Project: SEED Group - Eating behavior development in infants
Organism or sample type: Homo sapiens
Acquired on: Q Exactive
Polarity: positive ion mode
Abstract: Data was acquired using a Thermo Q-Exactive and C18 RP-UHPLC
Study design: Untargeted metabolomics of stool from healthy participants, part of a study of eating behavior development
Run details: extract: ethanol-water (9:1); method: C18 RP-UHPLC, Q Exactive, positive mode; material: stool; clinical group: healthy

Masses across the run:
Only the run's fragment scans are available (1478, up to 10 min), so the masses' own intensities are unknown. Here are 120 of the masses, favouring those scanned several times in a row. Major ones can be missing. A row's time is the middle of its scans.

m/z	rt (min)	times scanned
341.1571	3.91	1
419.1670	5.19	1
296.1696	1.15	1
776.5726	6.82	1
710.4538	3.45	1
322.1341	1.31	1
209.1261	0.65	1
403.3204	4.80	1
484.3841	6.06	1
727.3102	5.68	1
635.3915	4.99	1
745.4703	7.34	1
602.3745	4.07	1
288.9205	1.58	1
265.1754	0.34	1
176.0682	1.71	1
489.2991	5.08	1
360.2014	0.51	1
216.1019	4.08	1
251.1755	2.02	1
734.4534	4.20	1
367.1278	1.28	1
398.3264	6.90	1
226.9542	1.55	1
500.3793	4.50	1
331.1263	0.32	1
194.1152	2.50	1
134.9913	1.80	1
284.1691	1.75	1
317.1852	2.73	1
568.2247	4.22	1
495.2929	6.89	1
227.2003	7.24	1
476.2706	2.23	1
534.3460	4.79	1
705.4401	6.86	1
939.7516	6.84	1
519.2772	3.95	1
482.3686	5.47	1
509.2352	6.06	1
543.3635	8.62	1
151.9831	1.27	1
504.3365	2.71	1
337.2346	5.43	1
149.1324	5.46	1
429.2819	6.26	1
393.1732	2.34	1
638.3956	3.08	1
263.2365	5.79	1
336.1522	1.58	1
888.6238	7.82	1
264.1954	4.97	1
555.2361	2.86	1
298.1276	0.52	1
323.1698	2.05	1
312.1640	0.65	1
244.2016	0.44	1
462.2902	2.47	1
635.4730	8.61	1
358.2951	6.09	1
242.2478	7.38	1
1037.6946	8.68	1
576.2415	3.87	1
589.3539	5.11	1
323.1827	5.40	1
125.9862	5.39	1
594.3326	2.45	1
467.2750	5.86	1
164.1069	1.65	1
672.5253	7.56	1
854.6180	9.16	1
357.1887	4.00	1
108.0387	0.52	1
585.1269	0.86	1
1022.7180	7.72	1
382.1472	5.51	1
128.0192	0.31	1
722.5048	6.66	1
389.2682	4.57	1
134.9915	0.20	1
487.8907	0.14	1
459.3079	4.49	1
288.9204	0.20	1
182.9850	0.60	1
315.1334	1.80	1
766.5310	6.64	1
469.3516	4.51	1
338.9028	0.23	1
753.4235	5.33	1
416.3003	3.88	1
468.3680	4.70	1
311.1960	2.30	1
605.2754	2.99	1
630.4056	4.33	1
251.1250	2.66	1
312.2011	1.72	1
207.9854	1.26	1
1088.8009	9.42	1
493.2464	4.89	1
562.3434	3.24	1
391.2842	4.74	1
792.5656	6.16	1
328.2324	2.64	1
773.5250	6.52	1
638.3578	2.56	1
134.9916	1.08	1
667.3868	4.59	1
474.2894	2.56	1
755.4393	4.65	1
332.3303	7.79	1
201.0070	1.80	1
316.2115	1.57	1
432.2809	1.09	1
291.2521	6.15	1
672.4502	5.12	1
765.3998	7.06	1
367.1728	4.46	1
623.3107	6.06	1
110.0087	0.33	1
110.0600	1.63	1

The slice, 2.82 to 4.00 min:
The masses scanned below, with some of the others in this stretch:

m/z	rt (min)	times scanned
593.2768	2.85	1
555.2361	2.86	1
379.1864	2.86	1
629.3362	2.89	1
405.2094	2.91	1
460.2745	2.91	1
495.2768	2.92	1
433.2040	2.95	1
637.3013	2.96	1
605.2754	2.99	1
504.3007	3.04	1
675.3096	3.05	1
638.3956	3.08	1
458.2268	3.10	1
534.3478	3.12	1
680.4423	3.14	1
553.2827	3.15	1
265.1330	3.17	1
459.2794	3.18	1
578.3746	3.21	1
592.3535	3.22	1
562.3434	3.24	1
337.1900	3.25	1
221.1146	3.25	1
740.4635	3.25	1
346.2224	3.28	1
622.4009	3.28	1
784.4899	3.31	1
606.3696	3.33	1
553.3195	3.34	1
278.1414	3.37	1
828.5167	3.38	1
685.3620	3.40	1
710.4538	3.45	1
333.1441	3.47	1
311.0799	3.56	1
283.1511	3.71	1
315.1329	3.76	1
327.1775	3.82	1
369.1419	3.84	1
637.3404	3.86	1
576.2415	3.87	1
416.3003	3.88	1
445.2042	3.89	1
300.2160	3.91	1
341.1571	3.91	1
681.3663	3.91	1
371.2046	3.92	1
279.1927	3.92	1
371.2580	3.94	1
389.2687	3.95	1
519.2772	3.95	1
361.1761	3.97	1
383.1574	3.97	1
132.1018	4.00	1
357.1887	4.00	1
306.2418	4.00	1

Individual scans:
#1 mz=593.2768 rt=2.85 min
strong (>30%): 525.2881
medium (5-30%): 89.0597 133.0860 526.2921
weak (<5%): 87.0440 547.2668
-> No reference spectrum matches. Tentative formulas, best first: C31H45O9S+, score 0.20. Small ions: 89.0597 C4H9O2+.

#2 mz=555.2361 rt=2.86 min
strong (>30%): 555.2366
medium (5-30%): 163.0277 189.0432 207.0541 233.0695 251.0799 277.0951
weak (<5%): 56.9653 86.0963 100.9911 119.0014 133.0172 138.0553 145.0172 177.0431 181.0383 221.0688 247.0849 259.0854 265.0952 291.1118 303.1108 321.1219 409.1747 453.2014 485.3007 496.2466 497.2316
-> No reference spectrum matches. No formula scored well. Small ions: 138.0553 C7H8NO2+, 86.0963 C5H12N+.

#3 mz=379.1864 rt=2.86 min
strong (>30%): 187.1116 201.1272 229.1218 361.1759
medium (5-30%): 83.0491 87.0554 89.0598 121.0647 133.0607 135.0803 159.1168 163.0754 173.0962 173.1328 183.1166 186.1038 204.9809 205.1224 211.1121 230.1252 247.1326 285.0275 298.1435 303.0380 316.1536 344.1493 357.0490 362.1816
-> C19H27N2O6+; most likely C19H26N2O6 as [M+H]+. No structure assigned. Confidence 0.89.
Peak assignments: 83.0491: C5H7O+; 87.0554: C3H7N2O+; 89.0598: C4H9O2+; 121.0647: C8H9O+; 133.0607: C4H9N2O3+; 135.0803: C9H11O+; 159.1168: C12H15+; 163.0754: C10H11O2+; 173.0962: C12H13O+; 173.1328: C13H17+; 183.1166: C14H15+; 186.1038: C13H14O+•; 187.1116: C13H15O+; 201.1272: C14H17O+; 205.1224: C13H17O2+; 211.1121: C15H15O+; 229.1218: C15H17O2+; 247.1326: C15H19O3+; 298.1435: C18H20NO3+; 316.1536: C18H22NO4+ (loss of CH5NO2); 344.1493: C19H22NO5+ (loss of H2O + NH3); 361.1759: C19H25N2O5+ (loss of H2O)
Possible structures for C19H26N2O6 [M+H]+ (probability): CC(C=CC1(O)C(C)=CC(=O)CC1(C)C)=CC(=O)NC(CC(N)=O)C(=O)O (41%); other (59%)

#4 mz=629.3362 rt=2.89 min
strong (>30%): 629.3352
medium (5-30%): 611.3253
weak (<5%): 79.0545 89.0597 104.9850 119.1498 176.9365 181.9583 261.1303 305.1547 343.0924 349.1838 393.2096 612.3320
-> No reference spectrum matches. No formula scored well. Precursor loses H2O to 611.3253. Small ions: 89.0597 C4H9O2+.

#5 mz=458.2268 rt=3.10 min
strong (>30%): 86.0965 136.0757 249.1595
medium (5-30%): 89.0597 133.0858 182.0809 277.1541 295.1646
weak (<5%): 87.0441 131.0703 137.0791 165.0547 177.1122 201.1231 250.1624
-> C24H32N3O6+; most likely C24H31N3O6 as [M+H]+. No structure assigned. Confidence 0.98. Likely class: Polypeptides.
Peak assignments: 86.0965: C5H12N+; 136.0757: C8H10NO+; 182.0809: C9H12NO3+; 249.1595: C14H21N2O2+; 277.1541: C15H21N2O3+; 295.1646: C15H23N2O4+
Possible structures for C24H31N3O6 [M+H]+ (probability): Tyr-Leu-Tyr, CC(C)CC(NC(=O)C(N)Cc1ccc(O)cc1)C(=O)NC(Cc1ccc(O)cc1)C(=O)O (45%); other (55%)

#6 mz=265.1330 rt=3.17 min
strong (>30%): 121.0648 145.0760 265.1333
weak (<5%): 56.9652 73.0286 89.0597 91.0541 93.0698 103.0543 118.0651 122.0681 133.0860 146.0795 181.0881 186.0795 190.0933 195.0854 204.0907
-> C17H17N2O+; most likely C17H16N2O as [M+H]+. No structure assigned. Confidence 0.88.
Peak assignments: 93.0698: C7H9+; 118.0651: C8H8N+; 121.0648: C8H9O+; 145.0760: C9H9N2+; 265.1333: precursor
Possible structures for C17H16N2O [M+H]+ (probability): Oc1ccc(CCN=Cc2c[nH]c3ccccc23)cc1 (in silico) (13%); other (87%)

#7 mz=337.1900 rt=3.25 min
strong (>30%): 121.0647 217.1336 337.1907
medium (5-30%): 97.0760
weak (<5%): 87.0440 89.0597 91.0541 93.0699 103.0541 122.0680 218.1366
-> Ion formula C21H25N2O2+; adduct and structure open. Confidence 0.99.
Peak assignments: 93.0699: C7H9+; 97.0760: C5H9N2+; 121.0647: C8H9O+; 217.1336: C13H17N2O+; 337.1907: precursor

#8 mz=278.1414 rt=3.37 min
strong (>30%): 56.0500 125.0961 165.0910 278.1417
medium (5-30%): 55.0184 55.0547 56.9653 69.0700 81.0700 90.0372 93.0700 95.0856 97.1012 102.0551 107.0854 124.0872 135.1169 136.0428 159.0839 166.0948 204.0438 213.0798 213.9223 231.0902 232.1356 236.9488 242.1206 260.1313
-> C12H24NO4S+; most likely C12H23NO4S as [M+H]+. No structure assigned. Confidence 0.93. Likely class: Carboxylic acids and derivatives.
Peak assignments: 55.0184: C3H3O+; 55.0547: C4H7+; 56.0500: C3H6N+; 69.0700: C5H9+; 81.0700: C6H9+; 90.0372: C3H8NS+; 93.0700: C7H9+; 95.0856: C7H11+; 97.1012: C7H13+; 102.0551: C4H8NO2+; 107.0854: C8H11+; 125.0961: C8H13O+; 135.1169: C10H15+; 136.0428: C4H10NO2S+; 159.0839: C8H15OS+; 165.0910: C10H13O2+; 232.1356: C11H22NO2S+ (loss of CH2O2); 242.1206: C12H20NO2S+ (loss of 2 H2O); 260.1313: C12H22NO3S+ (loss of H2O); 278.1417: precursor
Possible structures for C12H23NO4S [M+H]+ (probability): NC(CCSCCCCCCCC(=O)O)C(=O)O (in silico) (9%); CCCCCC(CC(=O)O)SCCC(N)C(=O)O (in silico) (3%); other (88%)

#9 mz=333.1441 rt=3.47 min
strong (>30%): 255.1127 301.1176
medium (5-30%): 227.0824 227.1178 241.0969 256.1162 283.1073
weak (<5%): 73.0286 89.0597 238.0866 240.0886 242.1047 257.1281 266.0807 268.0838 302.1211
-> C17H21N2O5+; most likely C17H20N2O5 as [M+H]+. No structure assigned. Confidence 0.99.
Peak assignments: 227.0824: C13H11N2O2+; 227.1178: C14H15N2O+; 241.0969: C14H13N2O2+ (loss of C3H8O3); 255.1127: C15H15N2O2+ (loss of C2H6O3); 257.1281: C15H17N2O2+ (loss of C2H4O3); 283.1073: C16H15N2O3+; 301.1176: C16H17N2O4+ (loss of CH4O)

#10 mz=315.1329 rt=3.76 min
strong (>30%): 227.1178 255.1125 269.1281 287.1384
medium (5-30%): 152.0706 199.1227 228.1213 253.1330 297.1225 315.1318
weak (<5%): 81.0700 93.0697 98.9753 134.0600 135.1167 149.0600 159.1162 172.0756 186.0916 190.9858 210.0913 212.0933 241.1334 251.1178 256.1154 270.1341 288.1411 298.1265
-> C17H19N2O4+; most likely C17H18N2O4 as [M+H]+. No structure assigned. Confidence 0.81. Likely class: Tetrapyrroles and derivatives.
Peak assignments: 134.0600: C8H8NO+; 152.0706: C8H10NO2+; 199.1227: C13H15N2+; 227.1178: C14H15N2O+ (loss of C3H4O3); 241.1334: C15H17N2O+ (loss of C2H2O3); 253.1330: C16H17N2O+ (loss of CH2O3); 255.1125: C15H15N2O2+ (loss of C2H4O2); 269.1281: C16H17N2O2+ (loss of CH2O2); 287.1384: C16H19N2O3+ (loss of CO); 297.1225: C17H17N2O3+ (loss of H2O); 315.1318: precursor
Possible structures for C17H18N2O4 [M+H]+ (probability): C=CC1=C(C)C(=O)NC1=Cc1[nH]c(C=O)c(CCC(=O)O)c1C (18%); C=CC1=C(C)C(=Cc2[nH]c(C=O)c(CCC(=O)O)c2C)NC1=O (6%); other (76%)

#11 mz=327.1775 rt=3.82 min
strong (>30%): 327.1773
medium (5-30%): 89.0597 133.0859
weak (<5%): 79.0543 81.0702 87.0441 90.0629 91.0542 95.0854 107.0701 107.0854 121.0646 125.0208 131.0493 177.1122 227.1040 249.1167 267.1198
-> C15H28NaO6+; most likely C15H28O6 as [M+Na]+. No structure assigned. This scan alone may not settle the call. Confidence 0.75.
Peak assignments: 87.0441: C4H7O2+; 89.0597: C4H9O2+; 107.0854: C8H11+; 131.0493: C9H7O+; 177.1122: C8H17O4+; 267.1198: C12H20NaO5+ (loss of C3H8O); 327.1773: precursor

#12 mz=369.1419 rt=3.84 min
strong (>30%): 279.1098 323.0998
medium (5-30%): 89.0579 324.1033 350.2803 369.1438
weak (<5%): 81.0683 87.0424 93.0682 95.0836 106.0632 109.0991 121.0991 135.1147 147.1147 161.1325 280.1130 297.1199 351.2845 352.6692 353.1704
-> Ion formula probably C18H22N2NaO5+. This ion alone may not settle the call. Confidence 0.54.
Peak assignments: 161.1325: C12H17+; 279.1098: C15H16N2NaO2+ (loss of C3H6O3); 323.0998: C16H16N2NaO4+ (loss of C2H6O); 369.1438: precursor

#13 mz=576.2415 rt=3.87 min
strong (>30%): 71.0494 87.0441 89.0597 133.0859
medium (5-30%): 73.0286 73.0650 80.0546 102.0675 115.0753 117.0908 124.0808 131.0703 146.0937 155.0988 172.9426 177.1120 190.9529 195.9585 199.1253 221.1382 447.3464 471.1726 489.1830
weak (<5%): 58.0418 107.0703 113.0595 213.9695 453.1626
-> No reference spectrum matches. No formula scored well. Small ions: 131.0703 C6H11O3+, 117.0908 C6H13O2+, 115.0753 C6H11O2+, 89.0597 C4H9O2+, 87.0441 C4H7O2+, 73.0650 C4H9O+, 73.0286 C3H5O2+, 71.0494 C4H7O+. Often a marker: 89.0597 (polyethylene glycol unit); isomers are possible.

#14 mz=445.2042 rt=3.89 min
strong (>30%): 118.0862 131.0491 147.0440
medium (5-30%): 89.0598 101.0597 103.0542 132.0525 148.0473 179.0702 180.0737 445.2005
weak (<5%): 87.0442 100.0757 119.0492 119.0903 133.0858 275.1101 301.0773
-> C19H34NaO10+; most likely C19H34O10 as [M+Na]+. No structure assigned. This scan alone may not settle the call. Confidence 0.74.
Peak assignments: 89.0598: C4H9O2+; 101.0597: C5H9O2+; 103.0542: C8H7+; 131.0491: C9H7O+; 147.0440: C9H7O2+; 179.0702: C10H11O3+; 445.2005: precursor

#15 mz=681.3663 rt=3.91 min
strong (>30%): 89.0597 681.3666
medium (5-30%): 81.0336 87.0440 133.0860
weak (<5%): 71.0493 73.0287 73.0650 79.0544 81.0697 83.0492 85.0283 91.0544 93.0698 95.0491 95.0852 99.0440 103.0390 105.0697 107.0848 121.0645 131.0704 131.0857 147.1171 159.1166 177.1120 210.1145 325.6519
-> C30H58NaO15+; most likely C30H58O15 as [M+Na]+. No structure assigned. This ion alone may not settle the call. Confidence 0.86.
Peak assignments: 71.0493: C4H7O+; 73.0287: C3H5O2+; 73.0650: C4H9O+; 79.0544: C6H7+; 81.0336: C5H5O+; 81.0697: C6H9+; 83.0492: C5H7O+; 85.0283: C4H5O2+; 87.0440: C4H7O2+; 89.0597: C4H9O2+; 91.0544: C7H7+; 93.0698: C7H9+; 95.0491: C6H7O+; 95.0852: C7H11+; 99.0440: C5H7O2+; 103.0390: C4H7O3+; 105.0697: C8H9+; 107.0848: C8H11+; 121.0645: C8H9O+; 131.0704: C6H11O3+; 131.0857: C10H11+; 147.1171: C11H15+; 159.1166: C12H15+; 177.1120: C8H17O4+; 681.3666: precursor

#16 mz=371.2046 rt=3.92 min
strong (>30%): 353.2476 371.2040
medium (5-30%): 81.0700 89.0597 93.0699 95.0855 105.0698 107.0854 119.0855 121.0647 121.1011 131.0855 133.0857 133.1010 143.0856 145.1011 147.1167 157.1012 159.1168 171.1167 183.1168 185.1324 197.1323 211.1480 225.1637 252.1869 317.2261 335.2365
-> Ion formula probably C17H32NaO7+. Confidence 0.68.
Peak assignments: 81.0700: C6H9+; 89.0597: C4H9O2+; 93.0699: C7H9+; 95.0855: C7H11+; 105.0698: C8H9+; 107.0854: C8H11+; 119.0855: C9H11+; 121.0647: C8H9O+; 121.1011: C9H13+; 131.0855: C10H11+; 143.0856: C11H11+; 145.1011: C11H13+; 147.1167: C11H15+; 157.1012: C12H13+; 159.1168: C12H15+; 171.1167: C13H15+; 183.1168: C14H15+; 185.1324: C14H17+; 197.1323: C15H17+; 211.1480: C16H19+; 371.2040: precursor

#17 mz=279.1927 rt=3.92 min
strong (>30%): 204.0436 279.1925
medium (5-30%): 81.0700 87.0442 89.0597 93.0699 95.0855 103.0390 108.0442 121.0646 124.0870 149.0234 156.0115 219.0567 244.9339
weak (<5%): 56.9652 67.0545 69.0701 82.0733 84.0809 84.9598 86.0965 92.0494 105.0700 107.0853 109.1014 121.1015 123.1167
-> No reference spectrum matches. No formula scored well. Small ions: 124.0870 C6H10N3+, 123.1167 C9H15+, 109.1014 C8H13+, 103.0390 C4H7O3+, 95.0855 C7H11+, 89.0597 C4H9O2+, 87.0442 C4H7O2+, 86.0965 C5H12N+, 84.0809 C5H10N+, 81.0700 C6H9+, 69.0701 C5H9+, 67.0545 C5H7+. Often a marker: 89.0597 (polyethylene glycol unit); isomers are possible.

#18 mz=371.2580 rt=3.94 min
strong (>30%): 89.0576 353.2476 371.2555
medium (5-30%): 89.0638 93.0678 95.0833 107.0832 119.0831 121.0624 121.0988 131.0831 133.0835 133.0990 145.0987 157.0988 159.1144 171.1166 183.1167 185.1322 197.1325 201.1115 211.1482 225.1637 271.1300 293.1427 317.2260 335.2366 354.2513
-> Ion formula C24H35O3+; adduct and structure open. This scan alone may not settle the call.

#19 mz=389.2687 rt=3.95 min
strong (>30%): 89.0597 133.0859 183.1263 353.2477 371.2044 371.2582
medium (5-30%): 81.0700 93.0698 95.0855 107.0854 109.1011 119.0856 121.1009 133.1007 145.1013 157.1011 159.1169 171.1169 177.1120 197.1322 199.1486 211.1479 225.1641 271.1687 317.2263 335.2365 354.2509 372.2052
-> Ion formula C24H37O4+; adduct and structure open. Confidence 0.99. Likely class: Steroids and steroid derivatives.
Peak assignments: 81.0700: C6H9+; 93.0698: C7H9+; 95.0855: C7H11+; 107.0854: C8H11+; 109.1011: C8H13+; 119.0856: C9H11+; 121.1009: C9H13+; 145.1013: C11H13+; 157.1011: C12H13+; 159.1169: C12H15+; 171.1169: C13H15+; 197.1322: C15H17+; 199.1486: C15H19+; 211.1479: C16H19+; 225.1641: C17H21+; 271.1687: C18H23O2+; 317.2263: C24H29+; 335.2365: C24H31O+ (loss of 3 H2O); 353.2477: C24H33O2+ (loss of 2 H2O); 371.2582: C24H35O3+ (loss of H2O)

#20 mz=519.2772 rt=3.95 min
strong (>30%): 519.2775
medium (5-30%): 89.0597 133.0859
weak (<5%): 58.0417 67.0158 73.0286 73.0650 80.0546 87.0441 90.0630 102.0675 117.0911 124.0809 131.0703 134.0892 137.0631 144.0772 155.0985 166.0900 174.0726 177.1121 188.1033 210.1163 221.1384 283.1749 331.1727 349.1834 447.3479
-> C23H44NaO11+; most likely C23H44O11 as [M+Na]+. No structure assigned. This ion alone may not settle the call. Confidence 0.81.
Peak assignments: 67.0158: C2H4NaO+; 73.0286: C3H5O2+; 73.0650: C4H9O+; 87.0441: C4H7O2+; 89.0597: C4H9O2+; 177.1121: C8H17O4+; 221.1384: C10H21O5+; 331.1727: C14H28NaO7+; 519.2775: precursor

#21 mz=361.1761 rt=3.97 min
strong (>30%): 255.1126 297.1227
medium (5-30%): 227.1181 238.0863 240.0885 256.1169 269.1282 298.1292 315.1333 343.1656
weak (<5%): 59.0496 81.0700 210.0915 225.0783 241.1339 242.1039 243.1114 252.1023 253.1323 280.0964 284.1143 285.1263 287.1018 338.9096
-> Ion formula probably C19H25N2O5+. This scan alone may not settle the call. Confidence 0.79.
Peak assignments: 227.1181: C14H15N2O+; 240.0885: C14H12N2O2+•; 255.1126: C15H15N2O2+; 269.1282: C16H17N2O2+ (loss of C3H8O3); 280.0964: C17H14NO3+; 297.1227: C17H17N2O3+; 315.1333: C17H19N2O4+ (loss of C2H6O); 343.1656: C19H23N2O4+ (loss of H2O)

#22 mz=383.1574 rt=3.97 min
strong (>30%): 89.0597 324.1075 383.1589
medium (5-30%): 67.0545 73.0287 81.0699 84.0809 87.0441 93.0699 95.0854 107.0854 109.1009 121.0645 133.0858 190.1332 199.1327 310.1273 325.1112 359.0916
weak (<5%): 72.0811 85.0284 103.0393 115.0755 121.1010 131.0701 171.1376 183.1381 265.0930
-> Ion formula probably C19H24N2NaO5+. This ion alone may not settle the call. Confidence 0.68.
Peak assignments: 67.0545: C5H7+; 73.0287: C3H5O2+; 81.0699: C6H9+; 84.0809: C5H10N+; 87.0441: C4H7O2+; 93.0699: C7H9+; 95.0854: C7H11+; 107.0854: C8H11+; 109.1009: C8H13+; 121.0645: C8H9O+; 121.1010: C9H13+; 183.1381: C11H19O2+; 199.1327: C11H19O3+; 324.1075: C16H17N2NaO4+•; 383.1589: precursor

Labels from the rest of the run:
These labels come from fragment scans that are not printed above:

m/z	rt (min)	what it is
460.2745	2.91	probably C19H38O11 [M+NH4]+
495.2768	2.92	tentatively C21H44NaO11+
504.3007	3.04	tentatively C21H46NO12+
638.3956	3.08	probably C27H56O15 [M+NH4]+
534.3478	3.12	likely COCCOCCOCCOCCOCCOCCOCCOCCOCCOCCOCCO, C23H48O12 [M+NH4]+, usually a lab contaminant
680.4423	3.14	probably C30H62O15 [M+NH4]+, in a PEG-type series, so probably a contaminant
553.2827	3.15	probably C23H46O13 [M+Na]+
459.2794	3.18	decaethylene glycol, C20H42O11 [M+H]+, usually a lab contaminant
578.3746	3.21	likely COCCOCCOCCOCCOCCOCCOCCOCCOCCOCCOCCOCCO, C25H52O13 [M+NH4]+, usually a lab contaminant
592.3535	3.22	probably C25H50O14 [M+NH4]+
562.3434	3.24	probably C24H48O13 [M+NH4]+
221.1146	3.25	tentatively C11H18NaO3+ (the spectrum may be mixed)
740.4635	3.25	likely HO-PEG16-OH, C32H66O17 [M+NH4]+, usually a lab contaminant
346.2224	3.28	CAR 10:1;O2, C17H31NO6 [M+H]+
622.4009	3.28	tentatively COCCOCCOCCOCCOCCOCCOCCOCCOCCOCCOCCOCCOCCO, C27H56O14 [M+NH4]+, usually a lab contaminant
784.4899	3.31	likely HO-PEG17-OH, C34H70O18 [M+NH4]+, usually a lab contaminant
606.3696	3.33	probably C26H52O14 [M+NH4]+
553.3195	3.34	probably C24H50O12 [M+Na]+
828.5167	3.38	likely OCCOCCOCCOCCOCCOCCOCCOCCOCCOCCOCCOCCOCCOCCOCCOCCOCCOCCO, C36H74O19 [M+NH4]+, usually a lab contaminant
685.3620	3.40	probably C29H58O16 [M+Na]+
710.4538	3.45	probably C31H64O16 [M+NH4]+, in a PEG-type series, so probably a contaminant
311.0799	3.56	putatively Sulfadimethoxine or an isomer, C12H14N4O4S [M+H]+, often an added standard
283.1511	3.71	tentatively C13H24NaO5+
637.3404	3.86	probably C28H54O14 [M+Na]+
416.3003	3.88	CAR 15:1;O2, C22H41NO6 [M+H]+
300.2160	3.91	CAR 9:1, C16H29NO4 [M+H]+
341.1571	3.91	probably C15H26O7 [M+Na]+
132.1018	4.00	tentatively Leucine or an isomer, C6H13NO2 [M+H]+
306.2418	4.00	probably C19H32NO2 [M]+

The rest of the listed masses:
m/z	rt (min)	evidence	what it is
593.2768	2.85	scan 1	no label
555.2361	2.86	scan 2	no label
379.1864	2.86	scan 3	probably C19H26N2O6 [M+H]+
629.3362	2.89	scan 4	no label
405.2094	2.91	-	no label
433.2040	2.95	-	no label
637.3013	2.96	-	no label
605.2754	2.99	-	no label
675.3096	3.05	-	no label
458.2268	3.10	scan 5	probably C24H31N3O6 [M+H]+
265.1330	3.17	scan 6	probably C17H16N2O [M+H]+
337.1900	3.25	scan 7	C21H25N2O2+
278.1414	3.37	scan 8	probably C12H23NO4S [M+H]+
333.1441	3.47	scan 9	probably C17H20N2O5 [M+H]+
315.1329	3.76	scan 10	probably C17H18N2O4 [M+H]+
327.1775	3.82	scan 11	probably C15H28O6 [M+Na]+
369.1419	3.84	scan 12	tentatively C18H22N2NaO5+
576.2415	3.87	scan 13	no label
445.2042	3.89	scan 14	probably C19H34O10 [M+Na]+
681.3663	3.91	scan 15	probably C30H58O15 [M+Na]+
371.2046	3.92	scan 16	tentatively C17H32NaO7+
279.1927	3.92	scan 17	no label
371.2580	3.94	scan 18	probably C24H35O3+
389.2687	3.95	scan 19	C24H37O4+
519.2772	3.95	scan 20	probably C23H44O11 [M+Na]+
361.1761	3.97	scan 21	tentatively C19H25N2O5+
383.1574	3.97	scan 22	tentatively C19H24N2NaO5+
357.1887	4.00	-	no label